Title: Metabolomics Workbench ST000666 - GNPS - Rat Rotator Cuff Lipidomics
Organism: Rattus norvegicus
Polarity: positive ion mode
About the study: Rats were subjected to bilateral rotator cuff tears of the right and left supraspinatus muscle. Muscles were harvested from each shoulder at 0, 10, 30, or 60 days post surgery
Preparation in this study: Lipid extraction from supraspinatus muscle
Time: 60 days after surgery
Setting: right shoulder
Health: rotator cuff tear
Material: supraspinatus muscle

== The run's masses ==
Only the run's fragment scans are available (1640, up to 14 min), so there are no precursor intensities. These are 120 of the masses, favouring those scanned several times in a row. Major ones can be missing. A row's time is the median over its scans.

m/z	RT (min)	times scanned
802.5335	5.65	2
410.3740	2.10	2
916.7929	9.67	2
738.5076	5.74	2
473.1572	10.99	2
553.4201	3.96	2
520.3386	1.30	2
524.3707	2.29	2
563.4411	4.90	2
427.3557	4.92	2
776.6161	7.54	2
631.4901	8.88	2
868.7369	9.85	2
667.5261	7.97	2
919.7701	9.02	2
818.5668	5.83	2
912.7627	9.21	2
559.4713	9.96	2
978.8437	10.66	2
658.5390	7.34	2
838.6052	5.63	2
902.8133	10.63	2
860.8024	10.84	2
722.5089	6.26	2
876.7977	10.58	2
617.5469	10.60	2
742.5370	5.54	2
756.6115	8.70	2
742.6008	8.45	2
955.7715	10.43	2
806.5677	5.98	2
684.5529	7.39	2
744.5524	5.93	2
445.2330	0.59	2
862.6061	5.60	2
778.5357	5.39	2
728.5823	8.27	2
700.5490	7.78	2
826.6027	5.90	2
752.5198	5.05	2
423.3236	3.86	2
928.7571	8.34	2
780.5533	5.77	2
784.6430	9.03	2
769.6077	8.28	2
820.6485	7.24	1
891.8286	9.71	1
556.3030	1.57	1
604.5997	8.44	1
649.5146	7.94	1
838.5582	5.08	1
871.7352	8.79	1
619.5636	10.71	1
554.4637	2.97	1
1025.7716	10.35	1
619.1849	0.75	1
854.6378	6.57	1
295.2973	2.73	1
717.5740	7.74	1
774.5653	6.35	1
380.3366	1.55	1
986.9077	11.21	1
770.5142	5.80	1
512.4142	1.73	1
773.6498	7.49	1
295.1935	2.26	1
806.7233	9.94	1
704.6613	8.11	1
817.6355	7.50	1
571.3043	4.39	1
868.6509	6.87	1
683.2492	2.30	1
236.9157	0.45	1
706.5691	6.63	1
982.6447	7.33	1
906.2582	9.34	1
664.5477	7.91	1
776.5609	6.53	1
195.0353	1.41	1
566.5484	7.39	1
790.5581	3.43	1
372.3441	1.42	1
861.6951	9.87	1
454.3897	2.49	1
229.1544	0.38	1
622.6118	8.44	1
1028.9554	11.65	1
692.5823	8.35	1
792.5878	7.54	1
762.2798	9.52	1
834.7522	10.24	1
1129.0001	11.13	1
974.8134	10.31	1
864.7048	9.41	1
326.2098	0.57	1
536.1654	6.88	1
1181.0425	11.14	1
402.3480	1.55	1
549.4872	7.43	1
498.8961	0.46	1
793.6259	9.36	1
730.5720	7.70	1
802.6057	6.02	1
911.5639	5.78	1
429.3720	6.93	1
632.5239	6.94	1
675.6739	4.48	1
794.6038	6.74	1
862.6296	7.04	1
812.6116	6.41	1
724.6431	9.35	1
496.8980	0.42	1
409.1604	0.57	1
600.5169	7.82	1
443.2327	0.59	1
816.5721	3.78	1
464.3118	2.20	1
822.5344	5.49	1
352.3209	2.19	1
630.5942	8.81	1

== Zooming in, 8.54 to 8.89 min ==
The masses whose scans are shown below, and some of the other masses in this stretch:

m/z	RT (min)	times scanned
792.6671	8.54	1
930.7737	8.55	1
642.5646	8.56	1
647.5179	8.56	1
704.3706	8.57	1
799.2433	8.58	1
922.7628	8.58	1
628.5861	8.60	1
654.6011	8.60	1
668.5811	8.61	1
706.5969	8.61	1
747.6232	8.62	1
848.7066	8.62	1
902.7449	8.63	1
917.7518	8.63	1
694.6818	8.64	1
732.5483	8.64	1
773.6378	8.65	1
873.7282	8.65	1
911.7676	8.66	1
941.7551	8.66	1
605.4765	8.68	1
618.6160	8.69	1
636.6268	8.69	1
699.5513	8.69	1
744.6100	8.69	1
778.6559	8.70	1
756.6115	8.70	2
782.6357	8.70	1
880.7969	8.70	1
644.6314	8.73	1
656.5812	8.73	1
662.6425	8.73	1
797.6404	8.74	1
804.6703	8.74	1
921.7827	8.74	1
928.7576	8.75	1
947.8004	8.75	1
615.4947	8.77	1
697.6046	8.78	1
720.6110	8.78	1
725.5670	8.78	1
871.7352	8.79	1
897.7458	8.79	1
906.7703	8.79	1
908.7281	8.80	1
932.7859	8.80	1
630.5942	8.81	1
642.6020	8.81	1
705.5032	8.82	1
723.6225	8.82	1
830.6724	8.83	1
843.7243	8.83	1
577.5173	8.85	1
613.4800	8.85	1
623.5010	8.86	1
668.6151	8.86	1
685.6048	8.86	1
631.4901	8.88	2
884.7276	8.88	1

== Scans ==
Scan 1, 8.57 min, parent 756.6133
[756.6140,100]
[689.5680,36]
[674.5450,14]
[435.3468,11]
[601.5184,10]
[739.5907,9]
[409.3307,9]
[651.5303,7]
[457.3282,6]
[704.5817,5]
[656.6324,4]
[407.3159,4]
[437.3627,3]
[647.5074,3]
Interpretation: Ion formula probably C47H82NO6+.
Peak assignments: 407.3159: C25H43O4+; 409.3307: C25H45O4+; 435.3468: C27H47O4+; 437.3627: C27H49O4+; 601.5184: C39H69O4+; 656.6324: C44H82NO2+; 674.5450: C42H74O6+•; 689.5680: C43H77O6+; 704.5817: C43H78NO6+; 739.5907: C47H79O6+; 756.6140: precursor

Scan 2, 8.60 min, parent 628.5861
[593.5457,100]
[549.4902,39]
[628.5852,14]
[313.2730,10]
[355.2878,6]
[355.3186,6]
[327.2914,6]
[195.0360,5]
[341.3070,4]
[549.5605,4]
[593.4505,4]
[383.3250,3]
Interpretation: The ion is C38H78NO5+.

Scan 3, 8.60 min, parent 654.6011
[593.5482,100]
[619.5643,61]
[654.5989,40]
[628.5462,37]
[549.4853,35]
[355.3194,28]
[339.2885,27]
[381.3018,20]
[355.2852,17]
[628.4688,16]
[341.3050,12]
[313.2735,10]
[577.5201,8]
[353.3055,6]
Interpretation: diacylglycerol; DG 37:1; C40H76O5; [M+NH4]+.
Peak assignments: 313.2735: C19H37O3+; 339.2885: C21H39O3+; 341.3050: C21H41O3+; 353.3055: C22H41O3+; 355.2852: C21H39O4+; 355.3194: C22H43O3+; 577.5201: C37H69O4+; 593.5482: C38H73O4+; 619.5643: C40H75O4+; 654.5989: precursor

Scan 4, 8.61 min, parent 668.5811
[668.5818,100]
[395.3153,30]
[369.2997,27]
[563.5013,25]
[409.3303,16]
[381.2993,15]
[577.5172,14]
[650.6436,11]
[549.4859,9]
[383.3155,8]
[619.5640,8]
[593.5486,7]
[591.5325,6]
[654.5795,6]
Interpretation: The ion is C40H78NO6+. Class: Glycerolipids.
Peak assignments: 369.2997: C22H41O4+; 381.2993: C23H41O4+; 383.3155: C23H43O4+; 395.3153: C24H43O4+; 409.3303: C25H45O4+; 549.4859: C35H65O4+; 563.5013: C36H67O4+; 577.5172: C37H69O4+; 591.5325: C38H71O4+; 593.5486: C38H73O4+; 668.5818: precursor

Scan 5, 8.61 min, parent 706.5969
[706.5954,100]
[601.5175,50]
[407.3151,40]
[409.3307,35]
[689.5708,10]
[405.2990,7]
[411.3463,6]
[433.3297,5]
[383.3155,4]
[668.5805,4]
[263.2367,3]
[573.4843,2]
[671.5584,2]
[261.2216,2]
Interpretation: The ion is C43H80NO6+. Class: Glycerolipids.
Peak assignments: 263.2367: C18H31O+; 383.3155: C23H43O4+; 405.2990: C25H41O4+; 407.3151: C25H43O4+; 409.3307: C25H45O4+; 411.3463: C25H47O4+; 433.3297: C27H45O4+; 601.5175: C39H69O4+; 668.5805: C40H78NO6+; 689.5708: C43H77O6+; 706.5954: precursor

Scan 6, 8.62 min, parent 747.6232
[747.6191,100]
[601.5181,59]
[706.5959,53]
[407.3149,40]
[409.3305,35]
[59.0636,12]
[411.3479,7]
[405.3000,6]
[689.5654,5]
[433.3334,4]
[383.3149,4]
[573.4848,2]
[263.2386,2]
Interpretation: Candidate ion formulas, none certain: C45H83N2O6+, score 0.14.

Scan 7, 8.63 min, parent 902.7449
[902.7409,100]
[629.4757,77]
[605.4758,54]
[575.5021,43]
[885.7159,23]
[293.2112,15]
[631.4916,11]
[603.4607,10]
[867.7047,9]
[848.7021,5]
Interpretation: The ion is C55H100NO8+. Class: Glycerolipids.
Peak assignments: 293.2112: C18H29O3+; 575.5021: C37H67O4+; 603.4607: C37H63O6+; 605.4758: C37H65O6+; 629.4757: C39H65O6+; 631.4916: C39H67O6+; 848.7021: C51H94NO8+; 867.7047: C55H95O7+; 885.7159: C55H97O8+; 902.7409: precursor

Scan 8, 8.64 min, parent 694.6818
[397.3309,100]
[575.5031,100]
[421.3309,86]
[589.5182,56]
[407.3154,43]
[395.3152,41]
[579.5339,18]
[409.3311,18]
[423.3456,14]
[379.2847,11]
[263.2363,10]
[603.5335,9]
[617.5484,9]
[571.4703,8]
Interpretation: Likely inorganic or metal-containing ion. A better scan would help confirm this.

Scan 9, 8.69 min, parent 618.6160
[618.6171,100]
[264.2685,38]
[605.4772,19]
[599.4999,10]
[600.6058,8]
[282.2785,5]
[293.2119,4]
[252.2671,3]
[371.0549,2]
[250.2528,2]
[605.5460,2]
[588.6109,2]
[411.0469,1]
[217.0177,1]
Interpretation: The ion is C41H80NO2+. Class: Sphingolipids.
Peak assignments: 250.2528: C17H32N+; 264.2685: C18H34N+; 282.2785: C18H36NO+; 588.6109: C40H78NO+; 600.6058: C41H78NO+; 618.6171: precursor

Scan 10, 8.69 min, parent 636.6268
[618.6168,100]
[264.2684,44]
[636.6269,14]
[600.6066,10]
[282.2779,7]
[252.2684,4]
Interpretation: Fragments are those of a ceramide. Mass fits Cer 18:1;O2/23:0, C41H81NO3, as [M+H]+.
Peak assignments: 264.2684: C18H34N+; 282.2779: C18H36NO+; 600.6066: C41H78NO+; 618.6168: C41H80NO2+; 636.6269: precursor

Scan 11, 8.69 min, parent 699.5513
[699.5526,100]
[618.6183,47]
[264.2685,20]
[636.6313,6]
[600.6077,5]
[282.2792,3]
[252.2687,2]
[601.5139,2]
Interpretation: The ion is C42H76NaO6+. This ion alone may not settle the call.

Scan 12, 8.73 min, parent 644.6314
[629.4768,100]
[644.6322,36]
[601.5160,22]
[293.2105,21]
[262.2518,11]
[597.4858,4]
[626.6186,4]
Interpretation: Ion formula probably C43H82NO2+. This ion alone may not settle the call. Much of the strong signal is not assigned to this ion.

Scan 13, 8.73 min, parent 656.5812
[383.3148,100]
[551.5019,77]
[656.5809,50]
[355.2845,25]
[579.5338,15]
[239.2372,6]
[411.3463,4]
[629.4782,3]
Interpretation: Lipid: TG 36:0 (C39H74O6, [M+NH4]+).
Peak assignments: 239.2372: C16H31O+; 355.2845: C21H39O4+; 383.3148: C23H43O4+; 411.3463: C25H47O4+; 551.5019: C35H67O4+; 579.5338: C37H71O4+; 656.5809: precursor

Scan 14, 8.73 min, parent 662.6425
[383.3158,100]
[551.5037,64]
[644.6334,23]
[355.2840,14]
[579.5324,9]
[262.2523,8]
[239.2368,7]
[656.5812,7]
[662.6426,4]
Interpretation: The ion is C43H84NO3+.

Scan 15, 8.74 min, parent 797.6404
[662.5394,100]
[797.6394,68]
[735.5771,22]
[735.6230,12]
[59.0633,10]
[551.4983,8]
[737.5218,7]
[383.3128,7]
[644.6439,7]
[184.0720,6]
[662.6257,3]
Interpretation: Ion formula probably C49H85N2O6+. This ion alone may not settle the call.
Peak assignments: 735.5771: C47H77NO5+•; 797.6394: precursor

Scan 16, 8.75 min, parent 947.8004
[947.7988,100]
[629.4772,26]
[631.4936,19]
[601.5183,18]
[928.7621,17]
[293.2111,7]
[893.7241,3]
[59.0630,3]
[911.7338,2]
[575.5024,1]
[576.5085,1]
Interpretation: Ion formula probably C57H107N2O8+. This ion alone may not settle the call.
Peak assignments: 293.2111: C18H29O3+; 629.4772: C34H65N2O8+; 947.7988: precursor

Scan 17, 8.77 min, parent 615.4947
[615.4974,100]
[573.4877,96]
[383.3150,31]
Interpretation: Candidate ion formulas, none certain: C37H68NaO5+, score 0.10. Mass differences fit C2H2O to 573.4877.

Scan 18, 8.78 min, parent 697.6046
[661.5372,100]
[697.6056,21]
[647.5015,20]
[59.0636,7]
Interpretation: Ion formula probably C41H81N2O6+. This ion alone may not settle the call. Much of the strong signal is not assigned to this ion.

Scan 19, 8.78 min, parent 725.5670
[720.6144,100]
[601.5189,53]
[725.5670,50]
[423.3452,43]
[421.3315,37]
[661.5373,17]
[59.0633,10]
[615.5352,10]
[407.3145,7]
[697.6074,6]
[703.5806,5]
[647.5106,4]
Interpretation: Ion formula probably C44H78NaO6+. Class: Glycerolipids. This ion alone may not settle the call.

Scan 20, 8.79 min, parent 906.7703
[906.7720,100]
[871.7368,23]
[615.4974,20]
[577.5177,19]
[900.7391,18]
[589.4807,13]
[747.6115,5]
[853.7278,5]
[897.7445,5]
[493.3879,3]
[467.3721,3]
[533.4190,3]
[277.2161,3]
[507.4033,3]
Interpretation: Ion formula probably C55H104NO8+.
Peak assignments: 277.2161: C18H29O2+; 467.3721: C28H51O5+; 493.3879: C30H53O5+; 507.4033: C31H55O5+; 533.4190: C33H57O5+; 577.5177: C37H69O4+; 589.4807: C37H65O5+; 747.6115: C46H83O7+; 853.7278: C55H97O6+; 871.7368: C55H99O7+; 906.7720: precursor

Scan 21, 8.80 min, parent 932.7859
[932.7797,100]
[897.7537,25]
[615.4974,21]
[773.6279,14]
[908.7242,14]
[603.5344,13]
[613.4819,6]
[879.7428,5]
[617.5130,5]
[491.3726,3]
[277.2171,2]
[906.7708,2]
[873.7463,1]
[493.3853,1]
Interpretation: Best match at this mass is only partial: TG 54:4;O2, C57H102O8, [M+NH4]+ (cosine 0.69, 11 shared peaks). Mass differences fit H2O + NH3 to 897.7537.

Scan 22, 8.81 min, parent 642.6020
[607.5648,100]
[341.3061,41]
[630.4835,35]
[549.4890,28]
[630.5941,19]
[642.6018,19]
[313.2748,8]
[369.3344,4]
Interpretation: DG 18:0_18:0, C39H76O5, [M+NH4]+; diacylglycerol by its class-specific fragments.
Peak assignments: 313.2748: C19H37O3+; 341.3061: C21H41O3+; 607.5648: C39H75O4+; 642.6018: precursor

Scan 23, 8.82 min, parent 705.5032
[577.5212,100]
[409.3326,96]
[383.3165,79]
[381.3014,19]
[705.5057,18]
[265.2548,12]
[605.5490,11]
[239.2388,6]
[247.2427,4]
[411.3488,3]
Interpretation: Candidate ion formulas, none certain: C40H69N2O8+, score 0.25.

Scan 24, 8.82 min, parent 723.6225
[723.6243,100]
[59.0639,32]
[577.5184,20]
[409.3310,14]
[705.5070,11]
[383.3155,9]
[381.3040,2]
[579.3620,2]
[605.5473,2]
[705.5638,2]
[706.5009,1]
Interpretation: Ion formula probably C43H83N2O6+. This ion alone may not settle the call.
Peak assignments: 383.3155: C23H43O4+; 409.3310: C25H45O4+; 723.6243: precursor

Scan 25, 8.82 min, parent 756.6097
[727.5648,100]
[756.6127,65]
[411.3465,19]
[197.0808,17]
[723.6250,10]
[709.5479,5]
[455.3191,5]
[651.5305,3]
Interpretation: Ion formula probably C47H82NO6+. A better scan would help confirm this. Much of the strong signal is not assigned to this ion.

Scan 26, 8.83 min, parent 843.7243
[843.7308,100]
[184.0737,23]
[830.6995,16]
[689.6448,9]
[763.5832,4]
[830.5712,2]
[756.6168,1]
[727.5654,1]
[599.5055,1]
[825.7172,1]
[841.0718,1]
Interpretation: Lipid: SM 44:1;O2 (C49H99N2O6P, [M+H]+).
Peak assignments: 184.0737: C5H15NO4P+; 825.7172: C49H98N2O5P+; 843.7308: precursor

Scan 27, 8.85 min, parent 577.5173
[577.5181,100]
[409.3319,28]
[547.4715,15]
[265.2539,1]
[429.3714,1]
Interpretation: Ion formula probably C37H69O4+.
Peak assignments: 265.2539: C18H33O+; 409.3319: C25H45O4+; 547.4715: C35H63O4+; 577.5181: precursor

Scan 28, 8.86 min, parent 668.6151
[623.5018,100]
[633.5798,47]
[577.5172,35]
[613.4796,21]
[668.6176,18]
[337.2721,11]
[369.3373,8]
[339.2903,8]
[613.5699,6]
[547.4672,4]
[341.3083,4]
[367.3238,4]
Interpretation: Ion formula probably C41H82NO5+. Much of the strong signal is not assigned to this ion.

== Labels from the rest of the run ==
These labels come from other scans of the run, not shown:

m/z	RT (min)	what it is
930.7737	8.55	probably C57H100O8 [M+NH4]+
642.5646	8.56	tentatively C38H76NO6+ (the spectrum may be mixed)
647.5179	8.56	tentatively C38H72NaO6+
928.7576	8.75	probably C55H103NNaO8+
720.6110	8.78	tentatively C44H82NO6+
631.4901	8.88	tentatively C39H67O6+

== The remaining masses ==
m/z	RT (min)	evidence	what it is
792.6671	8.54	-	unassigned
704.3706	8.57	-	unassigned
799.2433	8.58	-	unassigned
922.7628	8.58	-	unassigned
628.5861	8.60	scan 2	probably C38H78NO5+
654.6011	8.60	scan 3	DG 37:1, C40H76O5 [M+NH4]+
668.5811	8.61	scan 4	C40H78NO6+
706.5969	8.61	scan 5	C43H80NO6+
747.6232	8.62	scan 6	unassigned
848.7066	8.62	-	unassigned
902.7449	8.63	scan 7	C55H100NO8+
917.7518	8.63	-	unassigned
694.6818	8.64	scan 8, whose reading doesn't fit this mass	unassigned
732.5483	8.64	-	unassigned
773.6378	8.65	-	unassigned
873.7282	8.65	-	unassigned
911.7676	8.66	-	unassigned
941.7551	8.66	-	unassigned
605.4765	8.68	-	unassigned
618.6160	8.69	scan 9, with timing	probably [M+H-H2O]+ of the molecule that gives 636.6268 (Cer 18:1;O2/23:0)
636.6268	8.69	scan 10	Cer 18:1;O2/23:0, C41H81NO3 [M+H]+
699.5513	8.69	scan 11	probably C42H76NaO6+
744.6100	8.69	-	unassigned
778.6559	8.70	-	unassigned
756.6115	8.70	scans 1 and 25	tentatively C47H82NO6+
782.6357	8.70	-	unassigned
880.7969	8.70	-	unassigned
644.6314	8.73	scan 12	tentatively C43H82NO2+ (the spectrum may be mixed)
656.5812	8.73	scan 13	TG 36:0, C39H74O6 [M+NH4]+
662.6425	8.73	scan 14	probably C43H84NO3+
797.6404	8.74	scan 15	tentatively C49H85N2O6+
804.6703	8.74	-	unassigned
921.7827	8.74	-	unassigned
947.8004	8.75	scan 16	tentatively C57H107N2O8+
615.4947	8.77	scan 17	unassigned
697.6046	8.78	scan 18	tentatively C41H81N2O6+ (the spectrum may be mixed)
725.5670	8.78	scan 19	tentatively C44H78NaO6+
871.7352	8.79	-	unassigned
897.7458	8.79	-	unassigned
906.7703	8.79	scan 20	tentatively C55H104NO8+
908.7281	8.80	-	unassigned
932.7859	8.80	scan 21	unassigned
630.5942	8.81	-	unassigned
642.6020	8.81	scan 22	DG 18:0_18:0, C39H76O5 [M+NH4]+
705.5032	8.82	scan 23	unassigned
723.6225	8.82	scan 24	tentatively C43H83N2O6+
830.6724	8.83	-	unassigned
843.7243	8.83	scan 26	SM 44:1;O2, C49H99N2O6P [M+H]+
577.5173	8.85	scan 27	tentatively C37H69O4+
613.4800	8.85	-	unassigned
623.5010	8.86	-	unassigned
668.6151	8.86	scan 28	tentatively C41H82NO5+ (the spectrum may be mixed)
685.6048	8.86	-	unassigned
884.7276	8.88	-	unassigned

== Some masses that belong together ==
- At 8.69 min, 2 masses probably come from one molecule, Cer 18:1;O2/23:0 (C41H81NO3): 636.6268 [M+H]+ and 618.6160 [M+H-H2O]+.